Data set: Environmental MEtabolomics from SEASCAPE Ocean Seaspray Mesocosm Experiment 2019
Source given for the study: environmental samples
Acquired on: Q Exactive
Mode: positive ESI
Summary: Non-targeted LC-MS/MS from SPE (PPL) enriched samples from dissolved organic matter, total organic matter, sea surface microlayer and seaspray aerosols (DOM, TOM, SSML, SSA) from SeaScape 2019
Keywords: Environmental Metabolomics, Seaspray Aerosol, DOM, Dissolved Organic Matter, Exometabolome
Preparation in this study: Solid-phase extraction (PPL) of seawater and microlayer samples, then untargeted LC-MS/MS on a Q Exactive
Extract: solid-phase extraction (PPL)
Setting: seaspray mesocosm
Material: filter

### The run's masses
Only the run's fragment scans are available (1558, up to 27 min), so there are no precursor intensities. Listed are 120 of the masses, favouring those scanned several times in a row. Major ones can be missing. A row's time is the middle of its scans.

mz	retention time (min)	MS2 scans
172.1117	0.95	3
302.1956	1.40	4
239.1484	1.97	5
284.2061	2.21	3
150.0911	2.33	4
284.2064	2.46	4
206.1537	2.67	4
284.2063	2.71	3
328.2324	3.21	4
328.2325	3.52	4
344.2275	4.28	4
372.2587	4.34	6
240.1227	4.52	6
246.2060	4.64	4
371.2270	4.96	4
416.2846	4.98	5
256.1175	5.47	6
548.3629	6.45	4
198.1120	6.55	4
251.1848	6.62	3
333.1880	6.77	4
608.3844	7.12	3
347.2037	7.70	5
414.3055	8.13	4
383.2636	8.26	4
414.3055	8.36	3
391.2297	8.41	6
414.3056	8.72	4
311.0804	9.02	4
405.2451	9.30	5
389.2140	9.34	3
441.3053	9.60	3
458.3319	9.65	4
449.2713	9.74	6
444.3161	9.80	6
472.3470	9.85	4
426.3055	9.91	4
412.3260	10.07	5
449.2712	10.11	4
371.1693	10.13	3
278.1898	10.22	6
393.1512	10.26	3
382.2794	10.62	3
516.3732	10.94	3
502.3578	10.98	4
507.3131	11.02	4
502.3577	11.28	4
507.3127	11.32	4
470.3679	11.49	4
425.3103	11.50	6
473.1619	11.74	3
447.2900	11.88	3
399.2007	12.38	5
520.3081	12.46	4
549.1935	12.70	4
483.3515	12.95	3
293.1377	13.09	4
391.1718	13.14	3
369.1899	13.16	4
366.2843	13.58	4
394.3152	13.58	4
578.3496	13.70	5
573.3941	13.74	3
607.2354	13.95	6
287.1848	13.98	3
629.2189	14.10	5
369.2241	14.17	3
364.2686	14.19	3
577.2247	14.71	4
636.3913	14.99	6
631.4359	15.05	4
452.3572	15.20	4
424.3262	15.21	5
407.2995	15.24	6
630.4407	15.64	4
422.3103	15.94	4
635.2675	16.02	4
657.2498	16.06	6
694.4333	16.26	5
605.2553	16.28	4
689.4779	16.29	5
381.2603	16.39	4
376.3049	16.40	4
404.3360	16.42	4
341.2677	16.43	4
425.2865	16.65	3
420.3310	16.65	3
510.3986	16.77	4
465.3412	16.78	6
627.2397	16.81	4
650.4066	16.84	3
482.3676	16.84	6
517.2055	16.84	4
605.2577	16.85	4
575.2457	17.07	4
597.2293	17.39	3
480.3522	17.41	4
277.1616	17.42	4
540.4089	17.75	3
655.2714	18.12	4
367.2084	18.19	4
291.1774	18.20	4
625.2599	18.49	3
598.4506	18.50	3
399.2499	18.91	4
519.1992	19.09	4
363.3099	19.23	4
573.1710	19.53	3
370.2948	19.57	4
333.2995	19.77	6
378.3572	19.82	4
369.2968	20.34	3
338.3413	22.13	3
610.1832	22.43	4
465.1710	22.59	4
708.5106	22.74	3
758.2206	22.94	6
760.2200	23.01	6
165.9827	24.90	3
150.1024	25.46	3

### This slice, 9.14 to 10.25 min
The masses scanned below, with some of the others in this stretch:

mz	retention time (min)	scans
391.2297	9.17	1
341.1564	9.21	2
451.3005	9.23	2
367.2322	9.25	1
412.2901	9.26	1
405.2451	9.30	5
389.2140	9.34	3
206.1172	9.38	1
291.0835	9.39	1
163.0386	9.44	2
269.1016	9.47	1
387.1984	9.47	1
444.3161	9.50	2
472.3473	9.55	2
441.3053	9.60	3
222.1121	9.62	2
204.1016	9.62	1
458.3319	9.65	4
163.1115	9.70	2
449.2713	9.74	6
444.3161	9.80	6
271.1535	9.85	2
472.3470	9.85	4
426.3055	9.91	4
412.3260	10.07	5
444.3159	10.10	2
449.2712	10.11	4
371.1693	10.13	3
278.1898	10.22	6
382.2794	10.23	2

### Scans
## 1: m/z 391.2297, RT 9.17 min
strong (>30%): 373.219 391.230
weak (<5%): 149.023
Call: Ion formula probably C17H36NaO8+. Estimated probability 0.52.
Peaks: 373.219 C17H34NaO7+ (loss of H2O); 391.230 C17H36NaO8+ precursor

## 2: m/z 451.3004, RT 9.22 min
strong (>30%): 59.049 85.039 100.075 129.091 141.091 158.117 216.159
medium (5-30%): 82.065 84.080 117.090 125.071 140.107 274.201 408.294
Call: Precursor loses HNCO to 408.294. Small ions: 158.117 C8H16NO2+, 141.091 C8H13O2+, 140.107 C8H14NO+, 129.091 C7H13O2+, 125.071 C6H9N2O+, 117.090 C6H13O2+, 100.075 C5H10NO+, 85.039 C3H5N2O+, 84.080 C5H10N+, 82.065 C5H8N+, 59.049 C3H7O+. Candidate ion formulas, none certain: C21H43N2O8+ 0.47. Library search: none.

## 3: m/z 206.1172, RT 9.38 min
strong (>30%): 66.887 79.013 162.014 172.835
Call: Ion formula probably C12H16NO2+.

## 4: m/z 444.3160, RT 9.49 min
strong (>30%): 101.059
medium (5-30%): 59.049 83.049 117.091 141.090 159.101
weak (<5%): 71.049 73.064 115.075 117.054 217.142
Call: Ion C20H46NO9+, likely [M+NH4]+ of C20H42O9; structure open. Estimated probability 0.85.
Peaks: 59.049 C3H7O+; 73.064 C4H9O+; 83.049 C5H7O+; 101.059 C5H9O2+; 115.075 C6H11O2+; 117.054 C5H9O3+; 117.091 C6H13O2+; 141.090 C8H13O2+; 159.101 C8H15O3+; 217.142 C11H21O4+

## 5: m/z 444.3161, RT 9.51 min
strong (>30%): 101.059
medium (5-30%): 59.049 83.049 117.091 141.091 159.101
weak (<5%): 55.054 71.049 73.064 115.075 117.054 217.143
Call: Ion C20H46NO9+, likely [M+NH4]+ of C20H42O9; structure open. Estimated probability 0.85.
Peaks: 59.049 C3H7O+; 73.064 C4H9O+; 83.049 C5H7O+; 101.059 C5H9O2+; 115.075 C6H11O2+; 117.054 C5H9O3+; 117.091 C6H13O2+; 141.091 C8H13O2+; 159.101 C8H15O3+; 217.143 C11H21O4+

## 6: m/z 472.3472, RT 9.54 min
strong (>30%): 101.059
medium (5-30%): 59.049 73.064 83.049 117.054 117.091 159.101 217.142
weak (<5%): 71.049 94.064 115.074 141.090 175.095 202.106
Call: Ion formula probably C22H50NO9+. Estimated probability 0.53.
Peaks: 59.049 C3H7O+; 73.064 C4H9O+; 83.049 C5H7O+; 101.059 C5H9O2+; 115.074 C6H11O2+; 117.054 C5H9O3+; 117.091 C6H13O2+; 141.090 C8H13O2+; 159.101 C8H15O3+; 217.142 C11H21O4+

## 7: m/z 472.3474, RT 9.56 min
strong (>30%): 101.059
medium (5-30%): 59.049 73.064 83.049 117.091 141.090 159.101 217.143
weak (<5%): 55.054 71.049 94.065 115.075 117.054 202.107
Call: Ion formula probably C22H50NO9+. Estimated probability 0.53.
Peaks: 59.049 C3H7O+; 73.064 C4H9O+; 83.049 C5H7O+; 101.059 C5H9O2+; 115.075 C6H11O2+; 117.054 C5H9O3+; 117.091 C6H13O2+; 141.090 C8H13O2+; 159.101 C8H15O3+; 202.107 C9H16NO4+; 217.143 C11H21O4+

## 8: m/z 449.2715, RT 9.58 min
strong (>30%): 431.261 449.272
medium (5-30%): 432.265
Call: Ion C20H42NaO9+, likely [M+Na]+ of C20H42O9; structure open. This ion alone may not settle the call. Estimated probability 0.79.
Peaks: 431.261 C20H40NaO8+ (loss of H2O); 449.272 C20H42NaO9+ precursor

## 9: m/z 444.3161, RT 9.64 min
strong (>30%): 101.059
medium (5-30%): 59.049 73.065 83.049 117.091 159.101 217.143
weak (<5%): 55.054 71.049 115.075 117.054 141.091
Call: Elutes with scan 8, and together they fit one molecule, C20H42O9, as [M+Na]+ there and [M+NH4]+ here. So this ion is probably C20H46NO9+.
Peaks: 59.049 C3H7O+; 73.065 C4H9O+; 83.049 C5H7O+; 101.059 C5H9O2+; 115.075 C6H11O2+; 117.054 C5H9O3+; 117.091 C6H13O2+; 141.091 C8H13O2+; 159.101 C8H15O3+; 217.143 C11H21O4+

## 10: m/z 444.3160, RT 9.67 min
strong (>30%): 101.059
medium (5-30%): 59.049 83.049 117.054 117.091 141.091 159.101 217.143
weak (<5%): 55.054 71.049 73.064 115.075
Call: Elutes with scan 8, and the two masses fit one molecule, C20H42O9, as [M+Na]+ there and [M+NH4]+ here. So this ion is probably C20H46NO9+.
Peaks: 59.049 C3H7O+; 73.064 C4H9O+; 83.049 C5H7O+; 101.059 C5H9O2+; 115.075 C6H11O2+; 117.054 C5H9O3+; 117.091 C6H13O2+; 141.091 C8H13O2+; 159.101 C8H15O3+; 217.143 C11H21O4+

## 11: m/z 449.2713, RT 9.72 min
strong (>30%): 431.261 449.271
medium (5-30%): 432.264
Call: Ion C20H42NaO9+, likely [M+Na]+ of C20H42O9; structure open. This ion alone may not settle the call. Estimated probability 0.79.
Peaks: 431.261 C20H40NaO8+ (loss of H2O); 449.271 C20H42NaO9+ precursor

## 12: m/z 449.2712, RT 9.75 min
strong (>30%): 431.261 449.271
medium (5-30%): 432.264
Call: Ion C20H42NaO9+, likely [M+Na]+ of C20H42O9; structure open. Estimated probability 0.79. Likely class: Organooxygen compounds. This ion alone may not settle the call.
Peaks: 431.261 C20H40NaO8+ (loss of H2O); 449.271 C20H42NaO9+ precursor

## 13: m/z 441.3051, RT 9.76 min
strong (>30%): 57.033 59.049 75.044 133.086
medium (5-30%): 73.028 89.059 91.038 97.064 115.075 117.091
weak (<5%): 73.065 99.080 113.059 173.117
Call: Ion C21H45O9+, likely [M+H]+ of C21H44O9; structure open. Estimated probability 0.98.
Peaks: 57.033 C3H5O+; 59.049 C3H7O+; 73.028 C3H5O2+; 75.044 C3H7O2+; 89.059 C4H9O2+; 91.038 C3H7O3+; 97.064 C6H9O+; 99.080 C6H11O+; 115.075 C6H11O2+; 117.091 C6H13O2+; 133.086 C6H13O3+
Possible structures for C21H44O9 [M+H]+ (probability): CC(O)COC(C)COCC(COCC(C)OCC(C)O)OCC(C)OCC(C)O: 0.13; CC(CO)OCC(C)OCC(C)OCC(C)OCC(C)OCC(C)OCC(O)CO: 0.12; CC(O)COC(CO)COC(C)COC(C)COC(C)COC(C)COC(C)CO (in silico): 0.05; CC(O)COC(C)COC(C)COC(C)COC(C)COC(C)COCC(O)CO: 0.04; other: 0.66

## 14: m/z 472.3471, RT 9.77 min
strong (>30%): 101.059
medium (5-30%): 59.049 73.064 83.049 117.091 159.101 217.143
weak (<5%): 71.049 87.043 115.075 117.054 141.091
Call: Ion formula probably C22H50NO9+. Estimated probability 0.53.
Peaks: 59.049 C3H7O+; 73.064 C4H9O+; 83.049 C5H7O+; 101.059 C5H9O2+; 115.075 C6H11O2+; 117.054 C5H9O3+; 117.091 C6H13O2+; 141.091 C8H13O2+; 159.101 C8H15O3+; 217.143 C11H21O4+

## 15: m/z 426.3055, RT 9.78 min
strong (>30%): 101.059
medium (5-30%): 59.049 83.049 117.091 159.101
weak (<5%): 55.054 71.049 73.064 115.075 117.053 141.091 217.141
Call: Ion C20H44NO8+, likely [M+NH4]+ of C20H40O8; structure open. Estimated probability 0.73.
Peaks: 59.049 C3H7O+; 71.049 C4H7O+; 83.049 C5H7O+; 101.059 C5H9O2+; 117.091 C6H13O2+; 141.091 C8H13O2+; 159.101 C8H15O3+

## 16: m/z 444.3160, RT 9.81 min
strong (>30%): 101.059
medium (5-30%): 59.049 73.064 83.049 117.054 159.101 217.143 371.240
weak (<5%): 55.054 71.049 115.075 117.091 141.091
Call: This mass peaks at the same time as that of scan 8, and together they fit one molecule, C20H42O9, as [M+Na]+ there and [M+NH4]+ here. The ion is then C20H46NO9+.
Peaks: 59.049 C3H7O+; 73.064 C4H9O+; 83.049 C5H7O+; 101.059 C5H9O2+; 115.075 C6H11O2+; 117.054 C5H9O3+; 117.091 C6H13O2+; 141.091 C8H13O2+; 159.101 C8H15O3+; 217.143 C11H21O4+

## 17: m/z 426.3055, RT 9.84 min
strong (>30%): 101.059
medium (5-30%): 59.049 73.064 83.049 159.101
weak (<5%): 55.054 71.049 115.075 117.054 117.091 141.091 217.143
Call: Ion C20H44NO8+, likely [M+NH4]+ of C20H40O8; structure open. Estimated probability 0.73.
Peaks: 59.049 C3H7O+; 73.064 C4H9O+; 83.049 C5H7O+; 101.059 C5H9O2+; 117.091 C6H13O2+; 141.091 C8H13O2+; 159.101 C8H15O3+

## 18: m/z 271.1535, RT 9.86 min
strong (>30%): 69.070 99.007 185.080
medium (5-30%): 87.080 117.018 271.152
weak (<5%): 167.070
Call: Ion formula probably C14H23O5+. Estimated probability 0.57.
Peaks: 69.070 C5H9+; 87.080 C5H11O+; 99.007 C4H3O3+; 117.018 C4H5O4+; 185.080 C9H13O4+ (loss of C5H10O); 271.152 C14H23O5+ precursor

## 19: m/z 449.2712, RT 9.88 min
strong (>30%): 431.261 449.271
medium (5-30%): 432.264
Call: Ion C20H42NaO9+, likely [M+Na]+ of C20H42O9; structure open. Estimated probability 0.79. Likely class: Organooxygen compounds. This ion alone may not settle the call.
Peaks: 431.261 C20H40NaO8+ (loss of H2O); 449.271 C20H42NaO9+ precursor

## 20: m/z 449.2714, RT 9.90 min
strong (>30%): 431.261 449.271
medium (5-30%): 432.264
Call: Ion C20H42NaO9+, likely [M+Na]+ of C20H42O9; structure open. Estimated probability 0.79. Likely class: Organooxygen compounds. This ion alone may not settle the call.
Peaks: 431.261 C20H40NaO8+ (loss of H2O); 449.271 C20H42NaO9+ precursor

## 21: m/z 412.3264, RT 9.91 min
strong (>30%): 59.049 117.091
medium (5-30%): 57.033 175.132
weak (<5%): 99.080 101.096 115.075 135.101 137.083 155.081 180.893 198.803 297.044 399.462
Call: Ion C20H46NO7+, likely [M+NH4]+ of C20H42O7; structure open. Estimated probability 0.98.
Peaks: 57.033 C3H5O+; 59.049 C3H7O+; 99.080 C6H11O+; 117.091 C6H13O2+; 175.132 C9H19O3+
Possible structures for C20H42O7 [M+NH4]+ (probability): CCOC(C)COC(C)COC(C)COC(C)COC(C)COC(C)CO: 0.24; CCOCC(C)OCC(C)OCC(C)OCC(C)OCC(C)OCC(C)O: 0.20; other: 0.56

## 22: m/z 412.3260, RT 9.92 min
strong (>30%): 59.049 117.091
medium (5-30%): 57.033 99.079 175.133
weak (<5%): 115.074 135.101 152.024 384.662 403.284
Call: Ion C20H46NO7+, likely [M+NH4]+ of C20H42O7; structure open. Estimated probability 0.99. Likely class: Organooxygen compounds.
Peaks: 57.033 C3H5O+; 59.049 C3H7O+; 99.079 C6H11O+; 117.091 C6H13O2+; 175.133 C9H19O3+
Possible structures for C20H42O7 [M+NH4]+ (probability): CCOC(C)COC(C)COC(C)COC(C)COC(C)COC(C)CO: 0.24; CCOCC(C)OCC(C)OCC(C)OCC(C)OCC(C)OCC(C)O: 0.20; other: 0.56

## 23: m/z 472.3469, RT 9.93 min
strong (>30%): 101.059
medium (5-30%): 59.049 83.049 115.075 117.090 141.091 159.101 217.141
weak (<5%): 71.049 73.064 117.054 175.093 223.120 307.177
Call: Ion formula probably C22H50NO9+. Estimated probability 0.53.
Peaks: 59.049 C3H7O+; 71.049 C4H7O+; 73.064 C4H9O+; 83.049 C5H7O+; 101.059 C5H9O2+; 115.075 C6H11O2+; 117.090 C6H13O2+; 141.091 C8H13O2+; 159.101 C8H15O3+

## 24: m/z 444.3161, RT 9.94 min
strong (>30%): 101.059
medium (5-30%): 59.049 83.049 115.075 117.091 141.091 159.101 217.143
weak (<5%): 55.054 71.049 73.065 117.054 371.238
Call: This mass peaks at the same time as that of scan 8, and together they fit one molecule, C20H42O9, as [M+Na]+ there and [M+NH4]+ here. So this ion is probably C20H46NO9+.
Peaks: 59.049 C3H7O+; 73.065 C4H9O+; 83.049 C5H7O+; 101.059 C5H9O2+; 115.075 C6H11O2+; 117.054 C5H9O3+; 117.091 C6H13O2+; 141.091 C8H13O2+; 159.101 C8H15O3+; 217.143 C11H21O4+

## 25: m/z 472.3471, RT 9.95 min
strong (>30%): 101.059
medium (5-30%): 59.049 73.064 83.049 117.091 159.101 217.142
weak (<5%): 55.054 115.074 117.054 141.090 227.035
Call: Ion formula probably C22H50NO9+. Estimated probability 0.53.
Peaks: 59.049 C3H7O+; 73.064 C4H9O+; 83.049 C5H7O+; 101.059 C5H9O2+; 115.074 C6H11O2+; 117.054 C5H9O3+; 117.091 C6H13O2+; 141.090 C8H13O2+; 159.101 C8H15O3+; 217.142 C11H21O4+

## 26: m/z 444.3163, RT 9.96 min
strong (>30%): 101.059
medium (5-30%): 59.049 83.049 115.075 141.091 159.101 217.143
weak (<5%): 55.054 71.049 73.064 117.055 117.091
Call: This mass peaks at the same time as that of scan 8, and the two masses fit one molecule, C20H42O9, as [M+Na]+ there and [M+NH4]+ here. The ion is then C20H46NO9+.
Peaks: 59.049 C3H7O+; 73.064 C4H9O+; 83.049 C5H7O+; 101.059 C5H9O2+; 115.075 C6H11O2+; 117.091 C6H13O2+; 141.091 C8H13O2+; 159.101 C8H15O3+; 217.143 C11H21O4+

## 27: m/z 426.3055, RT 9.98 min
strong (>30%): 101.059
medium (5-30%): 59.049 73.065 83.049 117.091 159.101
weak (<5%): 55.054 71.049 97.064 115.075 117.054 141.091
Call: Ion C20H44NO8+, likely [M+NH4]+ of C20H40O8; structure open. Estimated probability 0.73.
Peaks: 59.049 C3H7O+; 73.065 C4H9O+; 83.049 C5H7O+; 101.059 C5H9O2+; 115.075 C6H11O2+; 117.091 C6H13O2+; 141.091 C8H13O2+; 159.101 C8H15O3+

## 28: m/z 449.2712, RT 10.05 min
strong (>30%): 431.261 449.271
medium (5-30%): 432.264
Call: Ion C20H42NaO9+, likely [M+Na]+ of C20H42O9; structure open. This ion alone may not settle the call. Estimated probability 0.79.
Peaks: 431.261 C20H40NaO8+ (loss of H2O); 449.271 C20H42NaO9+ precursor

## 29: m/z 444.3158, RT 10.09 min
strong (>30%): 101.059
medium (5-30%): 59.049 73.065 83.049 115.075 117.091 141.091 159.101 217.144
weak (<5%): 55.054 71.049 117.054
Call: Elutes with scan 28, and the two masses fit one molecule, C20H42O9, as [M+Na]+ there and [M+NH4]+ here. So this ion is probably C20H46NO9+.
Peaks: 59.049 C3H7O+; 73.065 C4H9O+; 83.049 C5H7O+; 101.059 C5H9O2+; 115.075 C6H11O2+; 117.054 C5H9O3+; 117.091 C6H13O2+; 141.091 C8H13O2+; 159.101 C8H15O3+; 217.144 C11H21O4+

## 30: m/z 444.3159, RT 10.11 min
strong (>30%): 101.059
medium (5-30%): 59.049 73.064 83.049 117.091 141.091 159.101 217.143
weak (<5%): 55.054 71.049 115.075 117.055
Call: Elutes with scan 28, and together they fit one molecule, C20H42O9, as [M+Na]+ there and [M+NH4]+ here. That would make the ion C20H46NO9+.
Peaks: 59.049 C3H7O+; 73.064 C4H9O+; 83.049 C5H7O+; 101.059 C5H9O2+; 115.075 C6H11O2+; 117.055 C5H9O3+; 117.091 C6H13O2+; 141.091 C8H13O2+; 159.101 C8H15O3+; 217.143 C11H21O4+

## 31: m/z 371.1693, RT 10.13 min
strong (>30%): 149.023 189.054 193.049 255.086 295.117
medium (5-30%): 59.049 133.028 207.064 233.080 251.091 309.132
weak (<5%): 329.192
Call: Ion C18H27O8+, likely [M+H]+ of C18H26O8; structure open. Estimated probability 0.97.
Peaks: 59.049 C3H7O+; 133.028 C8H5O2+; 149.023 C8H5O3+; 189.054 C11H9O3+; 193.049 C10H9O4+; 207.064 C11H11O4+; 251.091 C13H15O5+; 255.086 C12H15O6+; 295.117 C15H19O6+ (loss of C3H8O2); 309.132 C16H21O6+ (loss of C2H6O2)

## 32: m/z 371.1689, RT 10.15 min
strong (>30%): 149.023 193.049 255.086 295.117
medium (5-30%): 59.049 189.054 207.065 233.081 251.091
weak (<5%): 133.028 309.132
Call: Ion C18H27O8+, likely [M+H]+ of C18H26O8; structure open. Estimated probability 0.97. Likely class: Benzene and substituted derivatives.
Peaks: 59.049 C3H7O+; 133.028 C8H5O2+; 149.023 C8H5O3+; 189.054 C11H9O3+; 193.049 C10H9O4+; 207.065 C11H11O4+; 251.091 C13H15O5+; 255.086 C12H15O6+; 295.117 C15H19O6+ (loss of C3H8O2); 309.132 C16H21O6+ (loss of C2H6O2)

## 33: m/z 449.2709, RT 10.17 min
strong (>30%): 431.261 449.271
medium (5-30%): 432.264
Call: Ion C20H42NaO9+, likely [M+Na]+ of C20H42O9; structure open. This ion alone may not settle the call. Estimated probability 0.79.
Peaks: 431.261 C20H40NaO8+ (loss of H2O); 449.271 C20H42NaO9+ precursor

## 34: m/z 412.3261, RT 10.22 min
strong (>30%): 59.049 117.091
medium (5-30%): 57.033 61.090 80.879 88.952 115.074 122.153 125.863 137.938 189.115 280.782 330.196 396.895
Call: Ion C20H46NO7+, likely [M+NH4]+ of C20H42O7; structure open. This scan alone may not settle the call. Estimated probability 0.78.
Peaks: 57.033 C3H5O+; 59.049 C3H7O+; 115.074 C6H11O2+; 117.091 C6H13O2+
Possible structures for C20H42O7 [M+NH4]+ (probability): CCOC(C)COC(C)COC(C)COC(C)COC(C)COC(C)CO: 0.25; CCOCC(C)OCC(C)OCC(C)OCC(C)OCC(C)OCC(C)O: 0.25; other: 0.50

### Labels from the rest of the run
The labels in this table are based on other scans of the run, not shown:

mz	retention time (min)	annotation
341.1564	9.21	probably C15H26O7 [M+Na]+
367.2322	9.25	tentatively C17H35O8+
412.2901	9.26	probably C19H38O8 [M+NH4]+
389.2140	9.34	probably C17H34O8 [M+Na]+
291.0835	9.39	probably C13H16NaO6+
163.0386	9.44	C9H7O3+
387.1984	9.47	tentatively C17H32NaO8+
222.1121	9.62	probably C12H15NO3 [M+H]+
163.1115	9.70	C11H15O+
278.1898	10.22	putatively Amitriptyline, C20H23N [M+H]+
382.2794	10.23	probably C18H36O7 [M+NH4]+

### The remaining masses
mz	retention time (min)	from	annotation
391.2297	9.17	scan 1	tentatively C17H36NaO8+
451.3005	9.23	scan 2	unlabelled
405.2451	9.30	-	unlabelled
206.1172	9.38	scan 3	tentatively C12H16NO2+
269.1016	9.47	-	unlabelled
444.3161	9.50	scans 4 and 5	probably C20H42O9 [M+NH4]+
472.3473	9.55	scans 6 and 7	tentatively C22H50NO9+
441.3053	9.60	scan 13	probably C21H44O9 [M+H]+
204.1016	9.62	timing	probably [M+H-H2O]+ of the molecule that gives 222.1121 (C12H15NO3)
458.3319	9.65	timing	probably [M+NH4]+ of the molecule that gives 441.3053 (C21H44O9)
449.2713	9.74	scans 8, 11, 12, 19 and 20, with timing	probably [M+Na]+ of the molecule that gives 444.3161 (C20H42O9)
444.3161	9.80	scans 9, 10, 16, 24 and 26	probably C20H42O9 [M+NH4]+
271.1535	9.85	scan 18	tentatively C14H23O5+
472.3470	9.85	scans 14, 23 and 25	tentatively C22H50NO9+
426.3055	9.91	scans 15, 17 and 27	probably C20H40O8 [M+NH4]+
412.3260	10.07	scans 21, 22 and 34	probably C20H42O7 [M+NH4]+
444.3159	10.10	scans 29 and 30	probably C20H42O9 [M+NH4]+
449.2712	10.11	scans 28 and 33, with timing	probably [M+Na]+ of the molecule that gives 444.3159 (C20H42O9)
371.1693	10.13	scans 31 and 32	probably C18H26O8 [M+H]+

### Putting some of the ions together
- At 9.60 min, 2 masses probably come from one molecule, C21H44O9: 441.3053 [M+H]+ and 458.3319 [M+NH4]+.
- At 9.62 min, 2 masses probably come from one molecule, C12H15NO3: 222.1121 [M+H]+ and 204.1016 [M+H-H2O]+.
- At 9.80 min, 2 masses probably come from one molecule, C20H42O9: 444.3161 [M+NH4]+ and 449.2713 [M+Na]+.
- At 10.10 min, 2 masses probably come from one molecule, C20H42O9: 444.3159 [M+NH4]+ and 449.2712 [M+Na]+.